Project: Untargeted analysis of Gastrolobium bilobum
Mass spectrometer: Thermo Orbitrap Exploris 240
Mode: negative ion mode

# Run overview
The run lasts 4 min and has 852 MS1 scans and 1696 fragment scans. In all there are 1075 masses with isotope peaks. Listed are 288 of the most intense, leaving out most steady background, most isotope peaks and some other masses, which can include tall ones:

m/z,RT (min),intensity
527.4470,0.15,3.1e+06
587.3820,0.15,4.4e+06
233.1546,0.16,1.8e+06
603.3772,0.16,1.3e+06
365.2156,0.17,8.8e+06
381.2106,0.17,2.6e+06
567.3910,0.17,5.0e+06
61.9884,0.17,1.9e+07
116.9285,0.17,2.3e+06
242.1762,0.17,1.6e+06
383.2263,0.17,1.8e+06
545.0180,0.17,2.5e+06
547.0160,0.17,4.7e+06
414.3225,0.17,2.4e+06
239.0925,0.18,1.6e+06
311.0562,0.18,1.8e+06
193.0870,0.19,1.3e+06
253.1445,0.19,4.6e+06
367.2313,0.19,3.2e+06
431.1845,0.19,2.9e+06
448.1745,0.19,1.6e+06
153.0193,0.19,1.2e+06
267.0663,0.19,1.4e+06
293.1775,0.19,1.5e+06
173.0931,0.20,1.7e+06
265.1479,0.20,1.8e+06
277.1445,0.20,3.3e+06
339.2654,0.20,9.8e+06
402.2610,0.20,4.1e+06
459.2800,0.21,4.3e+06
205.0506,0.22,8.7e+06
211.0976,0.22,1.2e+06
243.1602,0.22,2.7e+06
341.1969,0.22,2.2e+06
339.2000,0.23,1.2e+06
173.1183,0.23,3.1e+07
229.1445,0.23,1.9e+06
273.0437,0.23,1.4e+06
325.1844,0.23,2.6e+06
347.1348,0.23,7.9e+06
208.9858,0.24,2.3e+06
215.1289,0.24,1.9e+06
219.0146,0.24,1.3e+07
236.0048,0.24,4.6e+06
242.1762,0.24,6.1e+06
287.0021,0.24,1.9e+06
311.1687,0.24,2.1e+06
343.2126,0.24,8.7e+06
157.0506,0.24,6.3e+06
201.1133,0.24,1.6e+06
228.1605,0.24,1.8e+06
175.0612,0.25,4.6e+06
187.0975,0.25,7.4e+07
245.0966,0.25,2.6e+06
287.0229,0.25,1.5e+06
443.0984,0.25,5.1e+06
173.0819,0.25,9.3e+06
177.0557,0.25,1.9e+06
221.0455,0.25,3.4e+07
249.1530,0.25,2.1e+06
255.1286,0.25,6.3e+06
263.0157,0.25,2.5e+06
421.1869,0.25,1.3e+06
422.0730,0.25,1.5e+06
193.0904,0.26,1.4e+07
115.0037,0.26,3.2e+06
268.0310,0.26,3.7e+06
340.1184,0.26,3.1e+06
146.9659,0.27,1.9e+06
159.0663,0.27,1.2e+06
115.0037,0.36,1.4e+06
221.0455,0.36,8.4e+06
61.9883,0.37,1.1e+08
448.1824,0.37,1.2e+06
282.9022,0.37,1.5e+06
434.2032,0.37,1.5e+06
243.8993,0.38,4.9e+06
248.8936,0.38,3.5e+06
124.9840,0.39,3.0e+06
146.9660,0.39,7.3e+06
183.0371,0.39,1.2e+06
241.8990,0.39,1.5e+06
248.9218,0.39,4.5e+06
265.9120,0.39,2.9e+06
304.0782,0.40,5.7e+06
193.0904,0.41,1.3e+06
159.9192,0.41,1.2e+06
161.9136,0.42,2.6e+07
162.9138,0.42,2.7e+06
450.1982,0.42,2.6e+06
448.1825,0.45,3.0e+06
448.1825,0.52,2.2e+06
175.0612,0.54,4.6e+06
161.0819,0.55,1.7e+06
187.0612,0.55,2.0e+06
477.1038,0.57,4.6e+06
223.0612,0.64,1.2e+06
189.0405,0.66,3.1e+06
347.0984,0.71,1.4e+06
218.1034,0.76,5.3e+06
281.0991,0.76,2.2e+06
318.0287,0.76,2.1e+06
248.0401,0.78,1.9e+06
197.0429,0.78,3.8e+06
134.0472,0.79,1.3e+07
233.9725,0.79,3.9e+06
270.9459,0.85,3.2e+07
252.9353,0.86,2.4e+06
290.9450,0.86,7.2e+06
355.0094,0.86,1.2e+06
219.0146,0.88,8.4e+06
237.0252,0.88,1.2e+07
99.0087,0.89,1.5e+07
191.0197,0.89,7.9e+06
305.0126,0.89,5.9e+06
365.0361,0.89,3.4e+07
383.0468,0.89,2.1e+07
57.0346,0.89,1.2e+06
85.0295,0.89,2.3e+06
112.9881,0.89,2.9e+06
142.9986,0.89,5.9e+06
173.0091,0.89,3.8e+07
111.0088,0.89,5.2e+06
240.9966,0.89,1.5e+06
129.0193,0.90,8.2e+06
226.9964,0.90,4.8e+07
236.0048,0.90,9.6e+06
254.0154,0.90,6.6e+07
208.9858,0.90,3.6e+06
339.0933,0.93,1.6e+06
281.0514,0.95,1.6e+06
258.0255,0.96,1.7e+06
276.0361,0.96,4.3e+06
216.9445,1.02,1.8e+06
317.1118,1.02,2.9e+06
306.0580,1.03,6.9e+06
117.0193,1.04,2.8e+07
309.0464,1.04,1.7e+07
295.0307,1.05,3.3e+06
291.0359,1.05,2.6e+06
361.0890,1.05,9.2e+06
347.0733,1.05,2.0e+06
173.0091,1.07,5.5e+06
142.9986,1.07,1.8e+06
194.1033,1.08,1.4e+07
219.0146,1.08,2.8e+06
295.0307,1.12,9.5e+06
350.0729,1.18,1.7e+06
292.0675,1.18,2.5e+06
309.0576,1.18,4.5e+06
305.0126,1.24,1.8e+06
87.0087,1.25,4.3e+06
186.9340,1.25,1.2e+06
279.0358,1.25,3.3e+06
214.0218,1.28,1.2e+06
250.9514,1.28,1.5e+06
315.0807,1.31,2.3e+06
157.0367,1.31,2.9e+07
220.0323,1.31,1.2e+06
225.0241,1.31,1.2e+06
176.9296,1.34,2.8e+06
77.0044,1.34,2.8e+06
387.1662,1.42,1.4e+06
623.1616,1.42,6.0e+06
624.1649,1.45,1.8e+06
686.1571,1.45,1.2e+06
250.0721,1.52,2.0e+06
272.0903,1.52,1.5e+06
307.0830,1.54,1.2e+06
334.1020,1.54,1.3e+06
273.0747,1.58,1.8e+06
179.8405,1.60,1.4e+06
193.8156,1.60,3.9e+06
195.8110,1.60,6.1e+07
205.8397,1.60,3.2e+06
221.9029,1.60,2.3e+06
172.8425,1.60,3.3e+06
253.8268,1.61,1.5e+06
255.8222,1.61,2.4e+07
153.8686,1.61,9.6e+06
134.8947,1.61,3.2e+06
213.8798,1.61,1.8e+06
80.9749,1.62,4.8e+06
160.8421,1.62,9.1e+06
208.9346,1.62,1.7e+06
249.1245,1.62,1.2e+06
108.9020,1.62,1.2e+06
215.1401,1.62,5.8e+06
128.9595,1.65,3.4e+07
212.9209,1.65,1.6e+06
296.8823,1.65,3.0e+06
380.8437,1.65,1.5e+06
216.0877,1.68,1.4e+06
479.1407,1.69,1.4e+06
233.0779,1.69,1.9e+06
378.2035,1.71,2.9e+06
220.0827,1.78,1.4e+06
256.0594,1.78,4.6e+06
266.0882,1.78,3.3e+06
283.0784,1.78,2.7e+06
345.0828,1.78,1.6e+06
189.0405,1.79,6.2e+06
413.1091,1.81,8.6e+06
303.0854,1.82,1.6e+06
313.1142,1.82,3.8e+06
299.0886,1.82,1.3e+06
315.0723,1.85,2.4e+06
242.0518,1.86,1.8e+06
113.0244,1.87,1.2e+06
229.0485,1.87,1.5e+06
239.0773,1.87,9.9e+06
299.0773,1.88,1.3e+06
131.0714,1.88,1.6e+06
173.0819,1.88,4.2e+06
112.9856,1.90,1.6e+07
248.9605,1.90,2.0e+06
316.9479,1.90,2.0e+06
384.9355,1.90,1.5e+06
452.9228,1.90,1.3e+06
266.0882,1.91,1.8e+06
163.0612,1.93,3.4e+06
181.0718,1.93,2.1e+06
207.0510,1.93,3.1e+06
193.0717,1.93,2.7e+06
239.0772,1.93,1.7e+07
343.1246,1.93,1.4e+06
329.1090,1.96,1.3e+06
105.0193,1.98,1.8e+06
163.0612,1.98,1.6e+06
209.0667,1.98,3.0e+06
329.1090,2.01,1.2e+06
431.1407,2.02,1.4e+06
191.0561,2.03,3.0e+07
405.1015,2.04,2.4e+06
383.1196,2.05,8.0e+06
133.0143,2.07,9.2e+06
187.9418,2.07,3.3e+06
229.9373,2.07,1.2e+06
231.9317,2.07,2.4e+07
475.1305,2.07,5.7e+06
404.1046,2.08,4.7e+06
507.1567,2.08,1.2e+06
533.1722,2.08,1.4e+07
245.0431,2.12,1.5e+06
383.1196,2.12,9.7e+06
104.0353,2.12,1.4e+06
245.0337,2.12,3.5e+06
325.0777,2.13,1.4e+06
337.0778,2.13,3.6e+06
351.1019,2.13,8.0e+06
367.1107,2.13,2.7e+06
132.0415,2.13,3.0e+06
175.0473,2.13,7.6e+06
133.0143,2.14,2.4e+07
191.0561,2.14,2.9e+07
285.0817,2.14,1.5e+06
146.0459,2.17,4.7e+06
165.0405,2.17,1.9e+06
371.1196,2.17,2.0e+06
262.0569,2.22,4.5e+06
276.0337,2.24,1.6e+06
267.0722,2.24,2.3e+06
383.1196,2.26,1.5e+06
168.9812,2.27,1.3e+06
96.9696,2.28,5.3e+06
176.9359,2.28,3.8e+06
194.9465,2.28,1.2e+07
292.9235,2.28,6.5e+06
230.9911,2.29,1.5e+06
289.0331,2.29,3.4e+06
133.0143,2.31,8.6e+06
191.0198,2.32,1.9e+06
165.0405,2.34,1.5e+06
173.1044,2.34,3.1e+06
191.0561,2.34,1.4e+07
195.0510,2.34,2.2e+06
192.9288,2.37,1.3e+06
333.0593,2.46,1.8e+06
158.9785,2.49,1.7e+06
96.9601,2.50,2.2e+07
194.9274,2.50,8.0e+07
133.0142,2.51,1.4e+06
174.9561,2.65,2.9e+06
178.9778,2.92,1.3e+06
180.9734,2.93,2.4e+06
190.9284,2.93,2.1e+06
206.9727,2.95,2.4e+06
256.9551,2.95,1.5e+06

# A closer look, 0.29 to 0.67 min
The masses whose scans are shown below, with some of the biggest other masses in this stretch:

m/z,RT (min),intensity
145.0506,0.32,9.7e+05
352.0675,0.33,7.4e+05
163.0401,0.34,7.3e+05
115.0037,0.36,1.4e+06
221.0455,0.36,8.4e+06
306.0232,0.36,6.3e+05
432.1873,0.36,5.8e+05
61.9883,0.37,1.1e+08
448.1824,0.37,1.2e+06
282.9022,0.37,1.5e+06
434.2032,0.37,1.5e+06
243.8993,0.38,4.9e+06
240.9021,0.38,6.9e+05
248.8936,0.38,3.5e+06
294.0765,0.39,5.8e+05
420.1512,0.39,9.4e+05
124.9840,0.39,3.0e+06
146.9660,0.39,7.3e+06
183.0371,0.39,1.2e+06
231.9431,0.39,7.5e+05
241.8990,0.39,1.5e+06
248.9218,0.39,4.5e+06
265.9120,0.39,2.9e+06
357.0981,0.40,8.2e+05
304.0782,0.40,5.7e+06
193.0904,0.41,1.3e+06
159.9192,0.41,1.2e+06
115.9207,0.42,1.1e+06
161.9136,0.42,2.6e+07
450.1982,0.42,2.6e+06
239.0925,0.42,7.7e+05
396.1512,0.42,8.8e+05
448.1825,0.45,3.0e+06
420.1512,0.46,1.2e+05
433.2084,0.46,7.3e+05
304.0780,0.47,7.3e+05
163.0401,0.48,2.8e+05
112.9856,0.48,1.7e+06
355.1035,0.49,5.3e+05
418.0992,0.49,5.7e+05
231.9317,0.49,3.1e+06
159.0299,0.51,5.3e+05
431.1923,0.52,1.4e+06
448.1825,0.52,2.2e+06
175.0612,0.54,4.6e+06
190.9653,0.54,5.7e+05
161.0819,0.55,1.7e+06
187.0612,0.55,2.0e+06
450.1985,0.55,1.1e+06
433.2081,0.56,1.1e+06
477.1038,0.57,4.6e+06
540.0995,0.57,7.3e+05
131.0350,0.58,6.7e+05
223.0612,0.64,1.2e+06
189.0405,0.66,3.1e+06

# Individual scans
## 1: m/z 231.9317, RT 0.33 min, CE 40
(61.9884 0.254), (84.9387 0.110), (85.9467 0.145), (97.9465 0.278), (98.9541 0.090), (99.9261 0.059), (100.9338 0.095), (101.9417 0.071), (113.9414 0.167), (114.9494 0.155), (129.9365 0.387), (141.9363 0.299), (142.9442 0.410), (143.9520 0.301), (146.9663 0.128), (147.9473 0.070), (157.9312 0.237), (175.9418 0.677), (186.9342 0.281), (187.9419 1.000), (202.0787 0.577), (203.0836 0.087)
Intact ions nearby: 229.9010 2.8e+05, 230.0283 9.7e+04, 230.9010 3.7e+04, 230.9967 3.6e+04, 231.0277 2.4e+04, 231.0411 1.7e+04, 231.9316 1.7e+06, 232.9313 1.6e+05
Reads as inorganic or metal-containing ion. Confidence 0.80.

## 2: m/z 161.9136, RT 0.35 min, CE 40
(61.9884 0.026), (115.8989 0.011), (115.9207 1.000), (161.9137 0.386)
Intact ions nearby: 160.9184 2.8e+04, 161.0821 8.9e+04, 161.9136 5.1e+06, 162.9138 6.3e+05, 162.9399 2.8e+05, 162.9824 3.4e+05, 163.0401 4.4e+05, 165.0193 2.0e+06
Reads as inorganic or metal-containing ion. A better scan would help confirm this. Confidence 0.78.

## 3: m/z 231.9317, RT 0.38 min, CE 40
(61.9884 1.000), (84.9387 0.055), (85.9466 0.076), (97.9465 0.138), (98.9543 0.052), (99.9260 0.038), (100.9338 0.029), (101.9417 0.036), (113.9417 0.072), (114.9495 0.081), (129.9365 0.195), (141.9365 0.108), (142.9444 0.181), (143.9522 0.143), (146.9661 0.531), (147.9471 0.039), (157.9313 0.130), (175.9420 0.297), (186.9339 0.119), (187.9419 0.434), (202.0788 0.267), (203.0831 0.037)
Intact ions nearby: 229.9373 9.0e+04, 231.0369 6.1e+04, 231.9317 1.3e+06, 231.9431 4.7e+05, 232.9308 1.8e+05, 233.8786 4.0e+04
Reads as inorganic or metal-containing ion. Confidence 0.80.

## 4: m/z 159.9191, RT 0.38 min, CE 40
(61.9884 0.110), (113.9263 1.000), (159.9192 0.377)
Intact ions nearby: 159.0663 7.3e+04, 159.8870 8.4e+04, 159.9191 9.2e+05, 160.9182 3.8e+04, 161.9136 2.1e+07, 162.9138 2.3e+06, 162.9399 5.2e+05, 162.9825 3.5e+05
Reads as inorganic or metal-containing ion. Confidence 0.80.

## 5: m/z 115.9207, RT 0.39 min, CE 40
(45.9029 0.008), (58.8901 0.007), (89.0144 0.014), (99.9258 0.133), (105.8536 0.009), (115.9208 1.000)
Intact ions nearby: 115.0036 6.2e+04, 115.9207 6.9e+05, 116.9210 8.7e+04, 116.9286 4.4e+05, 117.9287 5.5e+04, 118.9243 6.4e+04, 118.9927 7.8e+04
Reads as inorganic or metal-containing ion. Confidence 0.65.

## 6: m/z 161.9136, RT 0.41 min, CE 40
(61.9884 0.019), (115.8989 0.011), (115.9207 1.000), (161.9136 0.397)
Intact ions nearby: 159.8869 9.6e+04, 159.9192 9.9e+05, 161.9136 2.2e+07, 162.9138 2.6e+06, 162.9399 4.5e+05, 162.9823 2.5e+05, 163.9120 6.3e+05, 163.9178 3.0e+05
Reads as inorganic or metal-containing ion. A better scan would help confirm this. Confidence 0.78.

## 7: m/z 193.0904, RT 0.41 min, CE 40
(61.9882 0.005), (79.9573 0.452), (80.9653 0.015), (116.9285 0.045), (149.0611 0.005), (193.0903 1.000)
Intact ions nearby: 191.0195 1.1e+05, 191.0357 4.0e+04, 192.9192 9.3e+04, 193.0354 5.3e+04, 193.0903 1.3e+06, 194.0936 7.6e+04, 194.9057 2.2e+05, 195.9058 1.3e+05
C8H17O3S-; most likely C8H18O3S as [M-H]-. No structure assigned. Confidence 0.90.
Candidates for C8H18O3S [M-H]-, with the chance of each:
- octane-1-sulfonic acid, CCCCCCCCS(=O)(=O)O 0.30
- not listed 0.70

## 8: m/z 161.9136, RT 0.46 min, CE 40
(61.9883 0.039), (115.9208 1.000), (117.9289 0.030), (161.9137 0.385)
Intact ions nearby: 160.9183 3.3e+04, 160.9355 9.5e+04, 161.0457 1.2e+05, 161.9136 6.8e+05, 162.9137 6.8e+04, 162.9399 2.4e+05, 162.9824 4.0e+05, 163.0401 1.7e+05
Reads as inorganic or metal-containing ion. A better scan would help confirm this. Confidence 0.78.

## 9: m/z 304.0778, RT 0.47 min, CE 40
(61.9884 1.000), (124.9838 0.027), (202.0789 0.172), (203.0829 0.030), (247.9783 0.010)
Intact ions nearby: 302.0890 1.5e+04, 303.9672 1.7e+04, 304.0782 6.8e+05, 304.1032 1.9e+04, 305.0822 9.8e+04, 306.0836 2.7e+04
Formula candidates: C12H19NO4PS- 0.11.

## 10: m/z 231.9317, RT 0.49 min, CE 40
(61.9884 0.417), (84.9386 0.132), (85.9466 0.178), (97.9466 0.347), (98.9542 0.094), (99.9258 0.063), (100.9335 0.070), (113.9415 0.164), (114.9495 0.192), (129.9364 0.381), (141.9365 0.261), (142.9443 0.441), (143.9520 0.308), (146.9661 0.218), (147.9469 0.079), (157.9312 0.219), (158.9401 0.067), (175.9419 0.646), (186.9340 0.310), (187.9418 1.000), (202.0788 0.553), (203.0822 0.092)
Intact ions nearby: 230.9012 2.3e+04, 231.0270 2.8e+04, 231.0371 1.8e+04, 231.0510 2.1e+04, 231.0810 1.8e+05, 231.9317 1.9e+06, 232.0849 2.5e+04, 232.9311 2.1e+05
Reads as inorganic or metal-containing ion. Confidence 0.80.

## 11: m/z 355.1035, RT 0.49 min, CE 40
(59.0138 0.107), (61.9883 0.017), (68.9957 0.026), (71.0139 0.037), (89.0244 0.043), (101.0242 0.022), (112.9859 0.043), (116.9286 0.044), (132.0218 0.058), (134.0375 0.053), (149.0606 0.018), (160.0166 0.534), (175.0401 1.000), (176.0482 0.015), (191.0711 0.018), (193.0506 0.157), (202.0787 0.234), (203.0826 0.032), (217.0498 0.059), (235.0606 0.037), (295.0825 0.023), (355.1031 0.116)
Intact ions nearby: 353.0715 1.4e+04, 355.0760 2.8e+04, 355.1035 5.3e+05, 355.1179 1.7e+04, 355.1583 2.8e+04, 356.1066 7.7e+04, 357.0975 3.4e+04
C16H19O9-; most likely C16H20O9 as [M-H]-. No structure assigned. Confidence 0.98.
Candidates for C16H20O9 [M-H]-, with the chance of each:
- COc1cc(C=CC(=O)OC2C(O)OC(CO)C(O)C2O)ccc1O 0.47
- HY-N2723, COc1cc(C=CC(=O)OCC2OC(O)C(O)C(O)C2O)ccc1O 0.04
- Feruloyl Hexoside, COc1cc(C=CC(=O)OC2OC(CO)C(O)C(O)C2O)ccc1O 0.04
- not listed 0.45
Peak assignments:
- 59.0138 C2H3O2-
- 89.0244 C3H5O3-
- 175.0401 C10H7O3-
- 193.0506 C10H9O4-
- 217.0498 C12H9O4-
- 355.1031 precursor

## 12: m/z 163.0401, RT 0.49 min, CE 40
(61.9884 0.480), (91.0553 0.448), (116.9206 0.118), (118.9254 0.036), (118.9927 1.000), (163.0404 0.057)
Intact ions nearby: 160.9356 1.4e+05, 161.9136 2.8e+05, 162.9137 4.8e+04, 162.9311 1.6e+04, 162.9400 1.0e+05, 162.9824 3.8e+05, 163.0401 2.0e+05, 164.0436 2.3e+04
The ion is C9H7O3-. Some main peaks are unassigned, so the spectrum may be mixed. The spectrum may be mixed.

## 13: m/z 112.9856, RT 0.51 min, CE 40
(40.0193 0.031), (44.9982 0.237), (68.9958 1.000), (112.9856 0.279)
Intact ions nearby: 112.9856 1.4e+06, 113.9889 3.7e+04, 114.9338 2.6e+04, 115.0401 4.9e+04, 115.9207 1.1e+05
[M-H]- of C2HF3O2, probably Trifluoroacetic acid, O=C(O)C(F)(F)F. Confidence 0.82. Likely class: Carboxylic acids and derivatives.
Candidates for C2HF3O2 [M-H]-, with the chance of each:
- Trifluoroacetic acid, O=C(O)C(F)(F)F 0.82
- not listed 0.18
Peak assignments:
- 68.9958 CF3- (loss of CO2)
- 112.9856 precursor

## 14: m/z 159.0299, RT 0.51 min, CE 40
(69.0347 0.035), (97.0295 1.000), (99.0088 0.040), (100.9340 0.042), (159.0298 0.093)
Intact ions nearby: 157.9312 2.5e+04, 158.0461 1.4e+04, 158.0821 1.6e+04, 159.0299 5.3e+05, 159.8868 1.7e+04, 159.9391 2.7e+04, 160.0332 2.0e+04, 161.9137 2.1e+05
C6H7O5-; most likely C6H8O5 as [M-H]-. No structure assigned. Confidence 0.82.
Peak assignments:
- 97.0295 C5H5O2- (loss of CH2O3)
- 99.0088 C4H3O3- (loss of C2H4O2)
- 159.0298 precursor

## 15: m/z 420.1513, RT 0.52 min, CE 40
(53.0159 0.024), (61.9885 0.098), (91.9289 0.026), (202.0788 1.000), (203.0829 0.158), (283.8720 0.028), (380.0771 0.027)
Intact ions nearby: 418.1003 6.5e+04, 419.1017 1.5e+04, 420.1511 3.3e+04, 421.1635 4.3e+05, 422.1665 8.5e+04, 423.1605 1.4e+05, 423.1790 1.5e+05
Formula candidates: C20H27N3O3PS- 0.08.

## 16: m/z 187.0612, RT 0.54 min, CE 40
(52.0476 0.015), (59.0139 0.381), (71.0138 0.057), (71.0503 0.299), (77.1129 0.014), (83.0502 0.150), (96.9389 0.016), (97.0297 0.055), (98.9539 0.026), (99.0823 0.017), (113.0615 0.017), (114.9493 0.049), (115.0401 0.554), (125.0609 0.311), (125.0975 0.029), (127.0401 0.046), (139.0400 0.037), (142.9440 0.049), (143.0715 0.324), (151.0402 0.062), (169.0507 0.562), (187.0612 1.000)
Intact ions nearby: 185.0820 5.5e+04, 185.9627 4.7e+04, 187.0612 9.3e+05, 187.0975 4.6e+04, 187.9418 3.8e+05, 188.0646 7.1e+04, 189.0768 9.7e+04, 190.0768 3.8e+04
C8H11O5-; most likely C8H12O5 as [M-H]-. No structure assigned. Confidence 0.98.
Candidates for C8H12O5 [M-H]-, with the chance of each:
- 4-formylheptanedioic acid, O=CC(CCC(=O)O)CCC(=O)O 0.11
- 3-acetylhexanedioic acid, CC(=O)C(CCC(=O)O)CC(=O)O 0.07
- 4-oxooctanedioic acid, O=C(O)CCCC(=O)CCC(=O)O (in silico) 0.03
- not listed 0.79
Peak assignments:
- 59.0139 C2H3O2-
- 71.0138 C3H3O2-
- 71.0503 C4H7O-
- 83.0502 C5H7O-
- 97.0297 C5H5O2- (loss of C3H6O3)
- 115.0401 C5H7O3- (loss of C3H4O2)
- 125.0609 C7H9O2- (loss of CH2O3)
- 127.0401 C6H7O3- (loss of C2H4O2)
- 139.0400 C7H7O3- (loss of CH4O2)
- 143.0715 C7H11O3- (loss of CO2)
- 151.0402 C8H7O3- (loss of 2 H2O)
- 169.0507 C8H9O4- (loss of H2O)
- 187.0612 precursor

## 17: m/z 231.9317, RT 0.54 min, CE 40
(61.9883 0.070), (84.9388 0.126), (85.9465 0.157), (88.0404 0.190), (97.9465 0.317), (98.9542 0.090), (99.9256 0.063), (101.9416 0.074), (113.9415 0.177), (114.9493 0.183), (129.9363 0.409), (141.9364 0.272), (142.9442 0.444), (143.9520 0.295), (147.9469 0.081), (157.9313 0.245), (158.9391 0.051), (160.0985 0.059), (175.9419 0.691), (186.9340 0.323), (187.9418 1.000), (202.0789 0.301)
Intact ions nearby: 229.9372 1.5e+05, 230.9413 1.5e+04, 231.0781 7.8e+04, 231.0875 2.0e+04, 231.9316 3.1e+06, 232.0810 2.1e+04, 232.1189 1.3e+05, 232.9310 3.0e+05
Reads as inorganic or metal-containing ion. Confidence 0.80.

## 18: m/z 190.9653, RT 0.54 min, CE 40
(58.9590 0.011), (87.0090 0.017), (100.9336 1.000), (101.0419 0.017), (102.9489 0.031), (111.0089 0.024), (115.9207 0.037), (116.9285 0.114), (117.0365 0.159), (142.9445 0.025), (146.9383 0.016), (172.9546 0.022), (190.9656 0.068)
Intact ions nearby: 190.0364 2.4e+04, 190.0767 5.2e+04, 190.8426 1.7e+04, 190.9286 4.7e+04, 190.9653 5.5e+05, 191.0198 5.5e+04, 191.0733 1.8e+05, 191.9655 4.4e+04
Reads as inorganic or metal-containing ion. Confidence 0.80.

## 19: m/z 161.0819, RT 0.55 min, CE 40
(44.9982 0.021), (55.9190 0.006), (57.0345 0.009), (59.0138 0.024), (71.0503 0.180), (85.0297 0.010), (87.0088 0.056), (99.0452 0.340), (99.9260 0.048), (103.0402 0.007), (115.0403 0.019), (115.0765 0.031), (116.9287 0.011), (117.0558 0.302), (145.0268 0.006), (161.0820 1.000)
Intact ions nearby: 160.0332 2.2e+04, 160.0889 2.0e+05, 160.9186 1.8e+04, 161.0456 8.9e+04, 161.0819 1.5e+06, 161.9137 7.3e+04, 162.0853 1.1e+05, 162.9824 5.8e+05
The ion is C7H13O4-. Confidence 1.00.
Peak assignments:
- 44.9982 CHO2-
- 59.0138 C2H3O2-
- 71.0503 C4H7O- (loss of C3H6O3)
- 87.0088 C3H3O3- (loss of C4H10O)
- 99.0452 C5H7O2- (loss of C2H6O2)
- 115.0403 C5H7O3- (loss of C2H6O)
- 115.0765 C6H11O2- (loss of CH2O2)
- 117.0558 C5H9O3- (loss of C2H4O)
- 161.0820 precursor

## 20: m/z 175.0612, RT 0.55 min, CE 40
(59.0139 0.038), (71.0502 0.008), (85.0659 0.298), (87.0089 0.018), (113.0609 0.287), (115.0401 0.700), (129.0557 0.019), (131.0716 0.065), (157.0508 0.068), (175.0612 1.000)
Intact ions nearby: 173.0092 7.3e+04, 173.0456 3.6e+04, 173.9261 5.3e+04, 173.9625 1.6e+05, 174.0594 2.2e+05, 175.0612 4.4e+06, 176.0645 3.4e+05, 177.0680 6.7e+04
Putatively 2-Isopropylmalic acid (C7H12O5, [M-H]-): C(O)(CC(=O)O)(C(=O)O)C(C)C.
Peak assignments:
- 59.0139 C2H3O2- acetate or sugar cross-ring ion
- 71.0502 C4H7O-
- 85.0659 C5H9O- (loss of C2H2O4)
- 113.0609 C6H9O2- (loss of CH2O3)
- 115.0401 C5H7O3- (piece *C(O)(C(=O)O)C(C)C)
- 129.0557 C6H9O3- (loss of CH2O2)
- 131.0716 C6H11O3- (loss of CO2)
- 157.0508 C7H9O4- (loss of H2O)
- 175.0612 precursor

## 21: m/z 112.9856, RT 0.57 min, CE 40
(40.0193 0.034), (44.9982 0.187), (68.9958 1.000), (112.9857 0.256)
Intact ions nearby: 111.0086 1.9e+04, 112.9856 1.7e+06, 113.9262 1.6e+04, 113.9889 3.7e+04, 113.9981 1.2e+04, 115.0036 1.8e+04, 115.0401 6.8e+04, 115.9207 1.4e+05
[M-H]- of C2HF3O2, probably Trifluoroacetic acid, O=C(O)C(F)(F)F. Confidence 0.82. Likely class: Carboxylic acids and derivatives.
Candidates for C2HF3O2 [M-H]-, with the chance of each:
- Trifluoroacetic acid, O=C(O)C(F)(F)F 0.82
- not listed 0.18
Peak assignments:
- 68.9958 CF3- (loss of CO2)
- 112.9857 precursor

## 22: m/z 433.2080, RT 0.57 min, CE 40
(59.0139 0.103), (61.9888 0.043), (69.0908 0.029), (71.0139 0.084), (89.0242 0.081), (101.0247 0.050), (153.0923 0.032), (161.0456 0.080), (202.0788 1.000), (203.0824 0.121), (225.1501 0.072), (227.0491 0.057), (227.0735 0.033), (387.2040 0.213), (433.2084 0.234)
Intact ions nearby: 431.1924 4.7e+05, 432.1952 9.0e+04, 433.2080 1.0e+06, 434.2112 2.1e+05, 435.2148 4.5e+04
Small ions: 161.0456 C6H9O5-, 89.0242 C3H5O3-, 71.0139 C3H3O2-, 59.0139 C2H3O2-.

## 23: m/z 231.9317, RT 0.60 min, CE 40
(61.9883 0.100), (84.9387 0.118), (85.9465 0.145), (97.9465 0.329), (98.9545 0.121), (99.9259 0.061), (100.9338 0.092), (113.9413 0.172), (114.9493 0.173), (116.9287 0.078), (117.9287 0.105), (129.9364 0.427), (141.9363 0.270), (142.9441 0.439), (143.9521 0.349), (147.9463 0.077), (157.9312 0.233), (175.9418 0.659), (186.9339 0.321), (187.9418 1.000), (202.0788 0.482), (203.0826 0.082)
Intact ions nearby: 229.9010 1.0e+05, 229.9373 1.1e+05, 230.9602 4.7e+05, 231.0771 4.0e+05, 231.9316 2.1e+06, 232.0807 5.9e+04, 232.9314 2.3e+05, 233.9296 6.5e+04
Reads as inorganic or metal-containing ion. Confidence 0.80.

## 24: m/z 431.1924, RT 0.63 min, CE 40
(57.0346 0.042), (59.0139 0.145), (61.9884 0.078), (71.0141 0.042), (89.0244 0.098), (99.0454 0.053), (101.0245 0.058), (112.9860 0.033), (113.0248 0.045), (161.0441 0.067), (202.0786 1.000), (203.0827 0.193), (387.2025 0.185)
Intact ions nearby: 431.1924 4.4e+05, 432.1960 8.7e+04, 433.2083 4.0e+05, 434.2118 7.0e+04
Best ion formula, uncertain: C20H31O10-. Confidence 0.65.
Peak assignments:
- 57.0346 C3H5O-
- 59.0139 C2H3O2-
- 71.0141 C3H3O2-
- 89.0244 C3H5O3-
- 99.0454 C5H7O2-
- 101.0245 C4H5O3-
- 113.0248 C5H5O3-
- 387.2025 C19H31O8- (loss of CO2)

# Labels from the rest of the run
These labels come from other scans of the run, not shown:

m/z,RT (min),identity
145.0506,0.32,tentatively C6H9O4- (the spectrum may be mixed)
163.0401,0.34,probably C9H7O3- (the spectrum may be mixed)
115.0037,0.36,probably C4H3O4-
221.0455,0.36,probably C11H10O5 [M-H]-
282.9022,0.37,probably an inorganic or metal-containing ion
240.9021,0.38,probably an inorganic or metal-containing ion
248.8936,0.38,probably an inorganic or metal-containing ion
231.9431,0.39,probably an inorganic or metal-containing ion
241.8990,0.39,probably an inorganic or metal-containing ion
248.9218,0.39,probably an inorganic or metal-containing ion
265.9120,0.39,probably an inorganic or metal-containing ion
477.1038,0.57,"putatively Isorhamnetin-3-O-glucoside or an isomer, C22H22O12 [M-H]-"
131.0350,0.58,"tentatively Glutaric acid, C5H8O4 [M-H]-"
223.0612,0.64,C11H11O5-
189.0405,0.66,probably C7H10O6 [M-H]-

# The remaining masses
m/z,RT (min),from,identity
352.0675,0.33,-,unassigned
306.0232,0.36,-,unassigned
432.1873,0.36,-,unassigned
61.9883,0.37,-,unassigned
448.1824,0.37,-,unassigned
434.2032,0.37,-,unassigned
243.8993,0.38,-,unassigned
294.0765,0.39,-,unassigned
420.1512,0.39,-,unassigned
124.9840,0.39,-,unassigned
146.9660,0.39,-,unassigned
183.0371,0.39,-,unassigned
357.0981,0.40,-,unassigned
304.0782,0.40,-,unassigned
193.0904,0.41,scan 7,probably C8H18O3S [M-H]-
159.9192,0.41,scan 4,probably an inorganic or metal-containing ion
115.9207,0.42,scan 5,probably an inorganic or metal-containing ion
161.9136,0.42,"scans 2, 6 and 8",probably an inorganic or metal-containing ion
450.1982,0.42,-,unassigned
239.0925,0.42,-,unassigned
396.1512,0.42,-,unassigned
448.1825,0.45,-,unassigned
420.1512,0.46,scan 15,unassigned
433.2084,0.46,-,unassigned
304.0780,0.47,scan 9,unassigned
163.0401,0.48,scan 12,probably C9H7O3- (the spectrum may be mixed)
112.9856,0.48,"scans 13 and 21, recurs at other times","likely Trifluoroacetic acid, C2HF3O2 [M-H]-, usually a lab contaminant (perhaps background, or a peak's tail)"
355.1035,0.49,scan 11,probably C16H20O9 [M-H]-
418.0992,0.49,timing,probably [M+NO3]- of the molecule that gives 355.1035 (C16H20O9)
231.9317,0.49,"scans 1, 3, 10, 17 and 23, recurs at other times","probably an inorganic or metal-containing ion (perhaps background, or a peak's tail)"
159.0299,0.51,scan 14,probably C6H8O5 [M-H]-
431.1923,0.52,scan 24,tentatively C20H31O10-
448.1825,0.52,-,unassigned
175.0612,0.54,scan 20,"putatively 2-Isopropylmalic acid, C7H12O5 [M-H]-"
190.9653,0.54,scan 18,probably an inorganic or metal-containing ion
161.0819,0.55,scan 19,C7H13O4-
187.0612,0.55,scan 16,probably C8H12O5 [M-H]-
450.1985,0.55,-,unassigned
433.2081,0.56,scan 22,unassigned
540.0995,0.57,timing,probably [M+NO3]- of the molecule that gives 477.1038 (putatively Isorhamnetin-3-O-glucoside or an isomer)

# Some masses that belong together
- At 0.49 min, 2 masses probably come from one molecule, C16H20O9: 355.1035 [M-H]- and 418.0992 [M+NO3]-.
- At 0.57 min, 2 masses probably come from one molecule, putatively Isorhamnetin-3-O-glucoside or an isomer (C22H22O12): 477.1038 [M-H]- and 540.0995 [M+NO3]-.